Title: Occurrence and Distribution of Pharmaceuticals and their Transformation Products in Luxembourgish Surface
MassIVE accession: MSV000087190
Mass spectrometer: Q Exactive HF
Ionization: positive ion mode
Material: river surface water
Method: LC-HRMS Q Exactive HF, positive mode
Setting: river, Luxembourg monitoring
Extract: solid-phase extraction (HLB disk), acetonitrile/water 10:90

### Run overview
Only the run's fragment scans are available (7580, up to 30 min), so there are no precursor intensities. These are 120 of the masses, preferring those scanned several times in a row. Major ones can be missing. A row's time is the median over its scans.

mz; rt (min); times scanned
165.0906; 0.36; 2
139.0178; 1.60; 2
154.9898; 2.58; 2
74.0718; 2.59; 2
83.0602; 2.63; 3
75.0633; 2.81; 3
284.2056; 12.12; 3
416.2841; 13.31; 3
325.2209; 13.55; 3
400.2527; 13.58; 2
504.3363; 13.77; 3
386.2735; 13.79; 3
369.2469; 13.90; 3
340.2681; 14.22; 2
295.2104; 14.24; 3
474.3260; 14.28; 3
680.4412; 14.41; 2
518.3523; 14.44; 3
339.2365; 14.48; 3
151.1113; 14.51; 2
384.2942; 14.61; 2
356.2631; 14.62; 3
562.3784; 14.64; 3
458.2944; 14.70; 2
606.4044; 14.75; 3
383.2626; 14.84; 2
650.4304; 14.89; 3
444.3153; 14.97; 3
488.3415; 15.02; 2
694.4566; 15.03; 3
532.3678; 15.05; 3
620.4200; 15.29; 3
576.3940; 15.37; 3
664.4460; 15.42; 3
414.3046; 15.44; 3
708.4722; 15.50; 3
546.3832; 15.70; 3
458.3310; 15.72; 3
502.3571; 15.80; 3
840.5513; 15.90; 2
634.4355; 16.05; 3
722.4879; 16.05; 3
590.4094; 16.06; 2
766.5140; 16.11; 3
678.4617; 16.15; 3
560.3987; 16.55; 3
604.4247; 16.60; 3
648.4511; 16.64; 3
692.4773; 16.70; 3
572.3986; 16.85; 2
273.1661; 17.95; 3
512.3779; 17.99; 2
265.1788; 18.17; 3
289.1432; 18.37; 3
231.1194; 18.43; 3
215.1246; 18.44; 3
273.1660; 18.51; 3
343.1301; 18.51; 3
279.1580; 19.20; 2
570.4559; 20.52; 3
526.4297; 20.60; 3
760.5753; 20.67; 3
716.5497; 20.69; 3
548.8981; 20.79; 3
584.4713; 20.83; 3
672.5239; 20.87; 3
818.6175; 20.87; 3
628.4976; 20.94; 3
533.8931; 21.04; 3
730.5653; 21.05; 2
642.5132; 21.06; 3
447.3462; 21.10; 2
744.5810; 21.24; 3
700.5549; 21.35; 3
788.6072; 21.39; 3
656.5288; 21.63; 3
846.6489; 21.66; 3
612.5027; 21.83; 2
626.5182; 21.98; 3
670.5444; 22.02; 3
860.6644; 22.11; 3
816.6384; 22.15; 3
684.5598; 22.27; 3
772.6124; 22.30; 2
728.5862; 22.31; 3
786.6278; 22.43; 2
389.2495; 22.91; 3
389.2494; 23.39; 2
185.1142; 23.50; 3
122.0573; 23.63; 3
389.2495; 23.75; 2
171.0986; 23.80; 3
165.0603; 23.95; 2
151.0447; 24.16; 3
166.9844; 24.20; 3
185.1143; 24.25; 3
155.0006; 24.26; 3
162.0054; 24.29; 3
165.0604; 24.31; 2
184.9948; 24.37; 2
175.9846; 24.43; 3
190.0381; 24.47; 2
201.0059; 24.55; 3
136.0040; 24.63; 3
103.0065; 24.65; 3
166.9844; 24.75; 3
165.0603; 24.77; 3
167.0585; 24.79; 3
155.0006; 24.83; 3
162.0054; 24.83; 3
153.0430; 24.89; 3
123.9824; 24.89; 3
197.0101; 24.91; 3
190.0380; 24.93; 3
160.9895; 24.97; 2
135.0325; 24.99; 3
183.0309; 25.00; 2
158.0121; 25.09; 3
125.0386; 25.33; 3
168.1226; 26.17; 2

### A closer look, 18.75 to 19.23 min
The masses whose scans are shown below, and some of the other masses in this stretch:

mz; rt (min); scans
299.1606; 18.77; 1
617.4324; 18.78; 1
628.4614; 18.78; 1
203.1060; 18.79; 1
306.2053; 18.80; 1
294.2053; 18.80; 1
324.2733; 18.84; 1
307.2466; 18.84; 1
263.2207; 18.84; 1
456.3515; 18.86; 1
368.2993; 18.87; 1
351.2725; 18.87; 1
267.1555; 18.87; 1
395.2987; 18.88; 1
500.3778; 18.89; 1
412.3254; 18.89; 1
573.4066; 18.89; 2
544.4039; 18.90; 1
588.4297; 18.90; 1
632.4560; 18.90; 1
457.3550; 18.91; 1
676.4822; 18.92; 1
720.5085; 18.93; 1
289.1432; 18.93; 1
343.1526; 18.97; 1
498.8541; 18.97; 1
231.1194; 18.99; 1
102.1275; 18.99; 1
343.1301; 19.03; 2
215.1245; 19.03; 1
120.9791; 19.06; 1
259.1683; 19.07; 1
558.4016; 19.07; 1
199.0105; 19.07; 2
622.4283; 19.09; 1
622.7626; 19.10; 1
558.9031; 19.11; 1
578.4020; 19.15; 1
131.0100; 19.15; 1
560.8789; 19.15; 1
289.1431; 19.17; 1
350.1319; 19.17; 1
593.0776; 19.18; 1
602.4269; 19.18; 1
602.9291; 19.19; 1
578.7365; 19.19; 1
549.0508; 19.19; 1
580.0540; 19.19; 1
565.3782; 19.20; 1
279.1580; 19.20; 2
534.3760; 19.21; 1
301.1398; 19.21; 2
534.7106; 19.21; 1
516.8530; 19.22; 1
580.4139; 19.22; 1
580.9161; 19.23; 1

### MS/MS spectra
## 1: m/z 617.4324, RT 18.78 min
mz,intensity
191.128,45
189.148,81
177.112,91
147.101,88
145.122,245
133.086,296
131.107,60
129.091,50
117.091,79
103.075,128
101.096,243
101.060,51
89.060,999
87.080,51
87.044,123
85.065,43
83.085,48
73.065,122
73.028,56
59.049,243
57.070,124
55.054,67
Low-mass fragments fit 131.107 C7H15O2+, 101.060 C5H9O2+, 89.060 C4H9O2+, 87.044 C4H7O2+, 73.028 C3H5O2+, 59.049 C3H7O+, 57.070 C4H9+, 55.054 C4H7+. Possible markers: 89.060 (polyethylene glycol unit).

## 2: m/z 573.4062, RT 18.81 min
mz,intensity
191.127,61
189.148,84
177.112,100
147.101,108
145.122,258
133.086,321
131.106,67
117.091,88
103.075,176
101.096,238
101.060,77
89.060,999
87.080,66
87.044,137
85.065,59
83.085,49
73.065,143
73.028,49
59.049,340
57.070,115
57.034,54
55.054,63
Low-mass fragments fit 117.091 C6H13O2+, 89.060 C4H9O2+, 87.044 C4H7O2+, 59.049 C3H7O+, 57.070 C4H9+, 57.034 C3H5O+, 55.054 C4H7+. Possible markers: 89.060 (polyethylene glycol unit).

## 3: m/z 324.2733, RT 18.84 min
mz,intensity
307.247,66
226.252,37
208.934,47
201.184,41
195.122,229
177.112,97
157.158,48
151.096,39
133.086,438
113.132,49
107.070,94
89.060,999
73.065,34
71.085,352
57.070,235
[M+NH4]+ of C16H34O5; best candidate, uncertain: CCCCCCCCOCCOCCOCCOCCO. (p = 0.63). Likely class: Organooxygen compounds.
Ranked candidates for C16H34O5 [M+NH4]+:
  63% CCCCCCCCOCCOCCOCCOCCO
  37% not listed
Fragment ions:
  57.070: C4H9+
  71.085: C5H11+
  89.060: C4H9O2+
  107.070: C4H11O3+
  113.132: C8H17+
  133.086: C6H13O3+
  157.158: C10H21O+
  177.112: C8H17O4+
  195.122: C8H19O5+
  307.247: C16H35O5+ loss of NH3

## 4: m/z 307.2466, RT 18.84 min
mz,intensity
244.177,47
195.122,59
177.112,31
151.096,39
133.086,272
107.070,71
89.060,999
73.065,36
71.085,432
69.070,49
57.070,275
Elutes with scan 3, and the two masses fit one molecule, C16H34O5, as [M+NH4]+ there and [M+H]+ here. Likely CCCCCCCCOCCOCCOCCOCCO (C16H34O5, [M+H]+). (p = 0.82). Likely class: Organooxygen compounds.
Ranked candidates for C16H34O5 [M+H]+:
  82% CCCCCCCCOCCOCCOCCOCCO
  18% not listed
Fragment ions:
  57.070: C4H9+
  69.070: C5H9+
  71.085: C5H11+
  89.060: C4H9O2+
  107.070: C4H11O3+
  133.086: C6H13O3+
  195.122: C8H19O5+

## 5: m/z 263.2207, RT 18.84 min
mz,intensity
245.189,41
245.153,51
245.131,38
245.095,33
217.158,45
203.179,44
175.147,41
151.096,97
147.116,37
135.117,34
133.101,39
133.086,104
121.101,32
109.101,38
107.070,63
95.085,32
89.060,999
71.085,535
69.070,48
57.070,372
[M+H]+ of C14H30O4; best candidate, uncertain: 2-[2-(2-octoxyethoxy)ethoxy]ethanol, CCCCCCCCOCCOCCOCCO. (p = 0.69). Likely class: Organooxygen compounds.
Ranked candidates for C14H30O4 [M+H]+:
  69% 2-[2-(2-octoxyethoxy)ethoxy]ethanol, CCCCCCCCOCCOCCOCCO
  4% 2-[2-[2-(2-ethylhexoxy)ethoxy]ethoxy]ethanol, CCCCC(CC)COCCOCCOCCO
  27% not listed
Fragment ions:
  57.070: C4H9+
  69.070: C5H9+
  71.085: C5H11+
  107.070: C4H11O3+
  151.096: C6H15O4+
  175.147: C13H19+

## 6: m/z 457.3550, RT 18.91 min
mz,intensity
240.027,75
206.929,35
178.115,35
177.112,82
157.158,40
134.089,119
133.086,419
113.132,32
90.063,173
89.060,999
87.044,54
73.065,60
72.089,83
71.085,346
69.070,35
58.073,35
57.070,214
Ion C22H50NO8+, likely [M+NH4]+ of C22H46O8; structure open. (p = 0.86) Likely class: Organooxygen compounds. The selected precursor is its M+1 isotope peak.

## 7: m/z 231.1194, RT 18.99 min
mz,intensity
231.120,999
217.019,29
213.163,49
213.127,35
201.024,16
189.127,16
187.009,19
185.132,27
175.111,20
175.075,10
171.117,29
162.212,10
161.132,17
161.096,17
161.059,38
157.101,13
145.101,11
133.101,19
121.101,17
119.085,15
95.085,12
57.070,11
Low-mass fragments fit 171.117 C13H15+, 157.101 C12H13+, 145.101 C11H13+, 133.101 C10H13+, 121.101 C9H13+, 119.085 C9H11+, 95.085 C7H11+, 57.070 C4H9+.

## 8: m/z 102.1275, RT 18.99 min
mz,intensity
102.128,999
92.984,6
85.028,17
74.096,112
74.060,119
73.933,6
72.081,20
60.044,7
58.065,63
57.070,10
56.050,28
The ion is C6H16N+. (p = 1.00). Likely class: Organonitrogen compounds.
Fragment ions:
  57.070: C4H9+ loss of C2H7N
  58.065: C3H8N+ loss of C3H8
  72.081: C4H10N+ loss of C2H6
  74.096: C4H12N+ loss of C2H4
  102.128: precursor

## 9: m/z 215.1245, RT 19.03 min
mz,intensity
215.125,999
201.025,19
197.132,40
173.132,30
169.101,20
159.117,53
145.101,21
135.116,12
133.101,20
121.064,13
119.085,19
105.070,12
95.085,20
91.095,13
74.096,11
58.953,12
No confident match or formula.

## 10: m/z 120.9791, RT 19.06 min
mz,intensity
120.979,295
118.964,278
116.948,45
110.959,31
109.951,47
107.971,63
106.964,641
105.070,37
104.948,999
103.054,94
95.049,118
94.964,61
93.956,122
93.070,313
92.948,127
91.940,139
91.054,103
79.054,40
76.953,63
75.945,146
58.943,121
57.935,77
Reads as inorganic or metal-containing ion. (p = 0.80)

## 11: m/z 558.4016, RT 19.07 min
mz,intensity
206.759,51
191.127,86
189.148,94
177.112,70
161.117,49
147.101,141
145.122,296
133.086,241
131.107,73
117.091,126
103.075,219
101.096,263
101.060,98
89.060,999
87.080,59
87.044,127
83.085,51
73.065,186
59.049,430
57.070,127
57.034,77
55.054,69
Low-mass fragments fit 131.107 C7H15O2+, 89.060 C4H9O2+, 87.044 C4H7O2+, 83.085 C6H11+, 59.049 C3H7O+, 57.070 C4H9+, 57.034 C3H5O+, 55.054 C4H7+. Possible markers: 89.060 (polyethylene glycol unit). Tentative formulas, best first: C30H56NO8+, score 0.16.

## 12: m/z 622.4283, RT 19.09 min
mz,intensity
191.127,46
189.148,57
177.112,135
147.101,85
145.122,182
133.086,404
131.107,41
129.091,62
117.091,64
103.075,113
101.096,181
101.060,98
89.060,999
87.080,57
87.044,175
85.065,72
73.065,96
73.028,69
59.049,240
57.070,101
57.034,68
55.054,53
Low-mass fragments fit 117.091 C6H13O2+, 101.096 C6H13O+, 101.060 C5H9O2+, 89.060 C4H9O2+, 87.080 C5H11O+, 87.044 C4H7O2+, 73.028 C3H5O2+, 59.049 C3H7O+, 57.070 C4H9+, 57.034 C3H5O+, 55.054 C4H7+. Possible markers: 89.060 (polyethylene glycol unit). Tentative formulas, best first: C35H60NO8+, score 0.38.

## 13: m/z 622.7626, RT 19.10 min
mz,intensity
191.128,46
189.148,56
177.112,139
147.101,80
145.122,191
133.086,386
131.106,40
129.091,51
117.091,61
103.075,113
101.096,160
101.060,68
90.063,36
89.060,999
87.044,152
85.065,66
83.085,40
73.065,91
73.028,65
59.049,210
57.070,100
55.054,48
Low-mass fragments fit 89.060 C4H9O2+, 87.044 C4H7O2+, 73.028 C3H5O2+, 59.049 C3H7O+, 57.070 C4H9+. Possible markers: 89.060 (polyethylene glycol unit).

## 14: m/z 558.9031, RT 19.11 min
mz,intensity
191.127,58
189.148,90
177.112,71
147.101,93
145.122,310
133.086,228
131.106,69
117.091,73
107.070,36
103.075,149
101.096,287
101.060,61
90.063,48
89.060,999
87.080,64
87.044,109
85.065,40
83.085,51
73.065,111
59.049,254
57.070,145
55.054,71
Low-mass fragments fit 101.096 C6H13O+, 101.060 C5H9O2+, 89.060 C4H9O2+, 87.080 C5H11O+, 87.044 C4H7O2+, 83.085 C6H11+, 59.049 C3H7O+, 57.070 C4H9+, 55.054 C4H7+. Possible markers: 89.060 (polyethylene glycol unit).

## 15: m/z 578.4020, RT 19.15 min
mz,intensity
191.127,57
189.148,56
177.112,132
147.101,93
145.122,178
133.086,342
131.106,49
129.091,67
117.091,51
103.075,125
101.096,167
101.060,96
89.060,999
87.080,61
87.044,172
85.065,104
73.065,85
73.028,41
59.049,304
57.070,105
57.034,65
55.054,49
Low-mass fragments fit 89.060 C4H9O2+, 87.044 C4H7O2+, 59.049 C3H7O+, 57.070 C4H9+, 57.034 C3H5O+. Possible markers: 89.060 (polyethylene glycol unit). Tentative formulas, best first: C33H56NO7+, score 0.32.

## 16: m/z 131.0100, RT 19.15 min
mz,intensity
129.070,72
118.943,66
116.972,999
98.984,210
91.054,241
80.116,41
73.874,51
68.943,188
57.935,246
Reads as inorganic or metal-containing ion. (p = 0.80)

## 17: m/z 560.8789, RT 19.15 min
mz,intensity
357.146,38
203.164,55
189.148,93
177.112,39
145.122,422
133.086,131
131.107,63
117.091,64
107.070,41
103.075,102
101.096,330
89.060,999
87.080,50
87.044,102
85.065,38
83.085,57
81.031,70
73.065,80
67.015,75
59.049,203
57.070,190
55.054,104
Low-mass fragments fit 131.107 C7H15O2+, 117.091 C6H13O2+, 89.060 C4H9O2+, 87.044 C4H7O2+, 83.085 C6H11+, 59.049 C3H7O+, 57.070 C4H9+, 55.054 C4H7+. Possible markers: 89.060 (polyethylene glycol unit).

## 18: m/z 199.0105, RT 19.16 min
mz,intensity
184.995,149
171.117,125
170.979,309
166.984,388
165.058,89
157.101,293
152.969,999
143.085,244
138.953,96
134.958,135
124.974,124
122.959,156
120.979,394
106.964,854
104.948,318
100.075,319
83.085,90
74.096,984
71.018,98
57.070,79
Likely nickel adduct ion: NiC4H13O5+. (p = 0.73)

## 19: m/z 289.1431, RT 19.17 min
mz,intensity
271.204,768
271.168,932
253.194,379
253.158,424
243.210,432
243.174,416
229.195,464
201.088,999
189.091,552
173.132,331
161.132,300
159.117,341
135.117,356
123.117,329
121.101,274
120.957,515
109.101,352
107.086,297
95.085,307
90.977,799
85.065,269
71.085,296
Tentative composition C15H22NaO4+. (p = 0.73).
Fragment ions:
  71.085: C5H11+
  85.065: C5H9O+
  95.085: C7H11+
  107.086: C8H11+
  109.101: C8H13+
  121.101: C9H13+
  123.117: C9H15+
  135.117: C10H15+
  159.117: C12H15+
  161.132: C12H17+
  173.132: C13H17+
  189.091: C12H13O2+
  201.088: C11H14NaO2+ loss of C4H8O2

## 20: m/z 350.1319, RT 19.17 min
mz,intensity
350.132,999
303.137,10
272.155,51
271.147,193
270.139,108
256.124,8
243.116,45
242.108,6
Ion C17H21FN3O2S+, likely [M+H]+ of C17H20FN3O2S; structure open. (p = 0.74).
Ranked candidates for C17H20FN3O2S [M+H]+:
  27% C=Cc1c(-c2ccc(F)cc2)nc(N(C)S(C)(=O)=O)nc1C(C)C
  73% not listed
Fragment ions:
  256.124: C15H15FN3+ loss of C2H6O2S
  270.139: C16H17FN3+ loss of CH4O2S
  271.147: C16H18FN3+•
  272.155: C16H19FN3+ loss of CH2O2S
  350.132: precursor

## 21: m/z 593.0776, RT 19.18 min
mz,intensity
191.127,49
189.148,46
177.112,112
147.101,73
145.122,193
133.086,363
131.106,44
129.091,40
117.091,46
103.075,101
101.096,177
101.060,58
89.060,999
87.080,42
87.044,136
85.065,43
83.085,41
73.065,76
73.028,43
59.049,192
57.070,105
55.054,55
Tentative formulas, best first: C25H21O17+, score 0.54. If C25H21O17+: assigned product ions: 103.075 C5H11O2+, 101.060 C5H9O2+, 89.060 C4H9O2+, 87.080 C5H11O+, 87.044 C4H7O2+, 85.065 C5H9O+, 83.085 C6H11+, 73.065 C4H9O+, 73.028 C3H5O2+, 59.049 C3H7O+, 57.070 C4H9+, 55.054 C4H7+.

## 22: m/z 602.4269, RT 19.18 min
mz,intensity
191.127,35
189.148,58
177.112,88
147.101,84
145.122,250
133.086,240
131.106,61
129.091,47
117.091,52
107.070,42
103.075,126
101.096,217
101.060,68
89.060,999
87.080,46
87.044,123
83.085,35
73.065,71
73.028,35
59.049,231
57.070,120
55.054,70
Low-mass fragments fit 89.060 C4H9O2+, 87.044 C4H7O2+, 59.049 C3H7O+, 57.070 C4H9+, 55.054 C4H7+. Possible markers: 89.060 (polyethylene glycol unit). Tentative formulas, best first: C32H60NO9+, score 0.31.

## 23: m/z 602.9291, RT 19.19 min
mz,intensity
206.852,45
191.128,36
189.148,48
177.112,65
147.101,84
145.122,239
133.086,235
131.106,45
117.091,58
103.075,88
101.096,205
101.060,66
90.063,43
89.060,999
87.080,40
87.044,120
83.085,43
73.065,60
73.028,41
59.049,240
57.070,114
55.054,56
Low-mass fragments fit 89.060 C4H9O2+, 87.044 C4H7O2+, 59.049 C3H7O+, 57.070 C4H9+, 55.054 C4H7+. Possible markers: 89.060 (polyethylene glycol unit).

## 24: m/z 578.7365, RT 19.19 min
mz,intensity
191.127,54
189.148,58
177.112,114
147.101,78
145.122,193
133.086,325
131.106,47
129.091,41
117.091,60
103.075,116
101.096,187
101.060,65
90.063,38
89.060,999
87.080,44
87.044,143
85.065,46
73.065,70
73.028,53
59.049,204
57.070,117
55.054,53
Low-mass fragments fit 89.060 C4H9O2+, 87.044 C4H7O2+, 73.028 C3H5O2+, 59.049 C3H7O+, 57.070 C4H9+, 55.054 C4H7+. Possible markers: 89.060 (polyethylene glycol unit).

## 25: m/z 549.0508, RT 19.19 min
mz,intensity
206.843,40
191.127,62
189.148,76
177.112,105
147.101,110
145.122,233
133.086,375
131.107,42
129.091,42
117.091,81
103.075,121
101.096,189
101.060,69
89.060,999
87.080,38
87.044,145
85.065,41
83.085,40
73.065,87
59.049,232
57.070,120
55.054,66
Low-mass fragments fit 101.060 C5H9O2+, 89.060 C4H9O2+, 87.044 C4H7O2+, 59.049 C3H7O+, 57.070 C4H9+, 55.054 C4H7+. Possible markers: 89.060 (polyethylene glycol unit). Tentative formulas, best first: C15H23N2O16P2+, score 0.14.

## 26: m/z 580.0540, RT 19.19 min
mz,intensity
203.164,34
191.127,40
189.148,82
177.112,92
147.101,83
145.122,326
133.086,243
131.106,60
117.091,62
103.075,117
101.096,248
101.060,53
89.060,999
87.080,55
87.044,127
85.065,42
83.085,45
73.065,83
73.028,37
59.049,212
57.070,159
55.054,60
Low-mass fragments fit 89.060 C4H9O2+, 87.044 C4H7O2+, 59.049 C3H7O+, 57.070 C4H9+, 55.054 C4H7+. Possible markers: 89.060 (polyethylene glycol unit). Tentative formulas, best first: C16H23NO20P+, score 0.09.

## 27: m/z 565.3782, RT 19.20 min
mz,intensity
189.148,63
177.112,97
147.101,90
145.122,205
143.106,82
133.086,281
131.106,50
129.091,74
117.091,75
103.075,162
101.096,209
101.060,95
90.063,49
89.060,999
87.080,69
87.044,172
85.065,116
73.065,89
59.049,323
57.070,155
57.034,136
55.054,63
Low-mass fragments fit 89.060 C4H9O2+, 87.044 C4H7O2+, 59.049 C3H7O+, 57.070 C4H9+, 57.034 C3H5O+, 55.054 C4H7+. Possible markers: 89.060 (polyethylene glycol unit).

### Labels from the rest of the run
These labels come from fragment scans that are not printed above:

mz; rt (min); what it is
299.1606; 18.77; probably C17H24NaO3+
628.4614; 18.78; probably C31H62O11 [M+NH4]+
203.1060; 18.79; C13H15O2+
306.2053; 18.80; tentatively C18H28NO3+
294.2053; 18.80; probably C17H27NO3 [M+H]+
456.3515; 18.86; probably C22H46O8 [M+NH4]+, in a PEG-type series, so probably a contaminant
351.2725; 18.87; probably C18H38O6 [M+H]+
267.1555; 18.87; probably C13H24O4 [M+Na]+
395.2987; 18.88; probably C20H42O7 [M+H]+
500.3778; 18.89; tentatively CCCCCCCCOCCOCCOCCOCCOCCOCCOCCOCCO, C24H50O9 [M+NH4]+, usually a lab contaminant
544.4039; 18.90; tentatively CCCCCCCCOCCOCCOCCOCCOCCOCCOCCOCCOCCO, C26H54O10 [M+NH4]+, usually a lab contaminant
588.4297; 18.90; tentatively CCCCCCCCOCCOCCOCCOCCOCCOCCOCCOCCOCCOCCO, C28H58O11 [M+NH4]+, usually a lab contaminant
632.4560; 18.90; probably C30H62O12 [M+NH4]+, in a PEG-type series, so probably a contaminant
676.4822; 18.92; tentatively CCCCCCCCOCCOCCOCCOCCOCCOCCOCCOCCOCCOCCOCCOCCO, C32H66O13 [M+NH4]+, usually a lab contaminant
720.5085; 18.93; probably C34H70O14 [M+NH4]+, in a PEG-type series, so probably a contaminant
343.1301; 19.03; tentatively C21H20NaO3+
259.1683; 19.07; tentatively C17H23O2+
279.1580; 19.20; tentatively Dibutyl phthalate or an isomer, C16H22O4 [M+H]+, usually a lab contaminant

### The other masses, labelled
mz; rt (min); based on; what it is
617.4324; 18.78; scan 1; not assigned
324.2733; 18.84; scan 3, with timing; probably [M+NH4]+ of the molecule that gives 307.2466 (likely CCCCCCCCOCCOCCOCCOCCO), usually a lab contaminant
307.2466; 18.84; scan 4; likely CCCCCCCCOCCOCCOCCOCCO, C16H34O5 [M+H]+, usually a lab contaminant
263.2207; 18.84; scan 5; tentatively 2-[2-(2-octoxyethoxy)ethoxy]ethanol, C14H30O4 [M+H]+, usually a lab contaminant
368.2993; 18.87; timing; probably [M+NH4]+ of the molecule that gives 351.2725 (C18H38O6)
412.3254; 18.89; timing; probably [M+NH4]+ of the molecule that gives 395.2987 (C20H42O7)
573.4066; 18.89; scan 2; not assigned
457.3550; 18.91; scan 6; perhaps an isotope peak of C22H50NO8+
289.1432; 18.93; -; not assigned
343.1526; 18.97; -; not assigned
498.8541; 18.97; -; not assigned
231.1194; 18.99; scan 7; not assigned
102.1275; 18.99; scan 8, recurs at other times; C6H16N+ (perhaps background, or a peak's tail)
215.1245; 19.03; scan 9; not assigned
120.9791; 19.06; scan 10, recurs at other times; probably an inorganic or metal-containing ion (perhaps background, or a peak's tail)
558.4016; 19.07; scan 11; not assigned
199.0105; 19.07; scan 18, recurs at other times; probably a nickel adduct ion (perhaps background, or a peak's tail)
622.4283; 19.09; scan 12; not assigned
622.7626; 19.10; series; probably a PEG-type polymer or detergent, in a series with steps of C2H4O
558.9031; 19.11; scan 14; not assigned
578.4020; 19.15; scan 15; not assigned
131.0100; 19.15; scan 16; probably an inorganic or metal-containing ion
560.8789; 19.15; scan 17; not assigned
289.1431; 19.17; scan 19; tentatively C15H22NaO4+
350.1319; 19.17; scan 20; probably C17H20FN3O2S [M+H]+
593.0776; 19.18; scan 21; not assigned
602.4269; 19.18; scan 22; not assigned
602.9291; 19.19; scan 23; not assigned
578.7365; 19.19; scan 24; not assigned
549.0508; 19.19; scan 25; not assigned
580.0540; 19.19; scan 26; not assigned
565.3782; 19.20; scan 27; not assigned
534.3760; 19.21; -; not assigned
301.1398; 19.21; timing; probably [M+Na]+ of the molecule that gives 279.1580 (tentatively Dibutyl phthalate or an isomer), usually a lab contaminant
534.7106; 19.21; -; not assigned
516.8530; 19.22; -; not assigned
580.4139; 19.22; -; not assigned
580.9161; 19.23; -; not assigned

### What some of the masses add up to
- At 18.84 min, 2 masses probably come from one molecule, likely CCCCCCCCOCCOCCOCCOCCO (C16H34O5), usually a lab contaminant: 307.2466 [M+H]+ and 324.2733 [M+NH4]+.
- At 18.87 min, 2 masses probably come from one molecule, C18H38O6: 351.2725 [M+H]+ and 368.2993 [M+NH4]+.
- At 18.88 min, 2 masses probably come from one molecule, C20H42O7: 395.2987 [M+H]+ and 412.3254 [M+NH4]+.
- At 19.20 min, 2 masses probably come from one molecule, tentatively Dibutyl phthalate or an isomer (C16H22O4), usually a lab contaminant: 279.1580 [M+H]+ and 301.1398 [M+Na]+.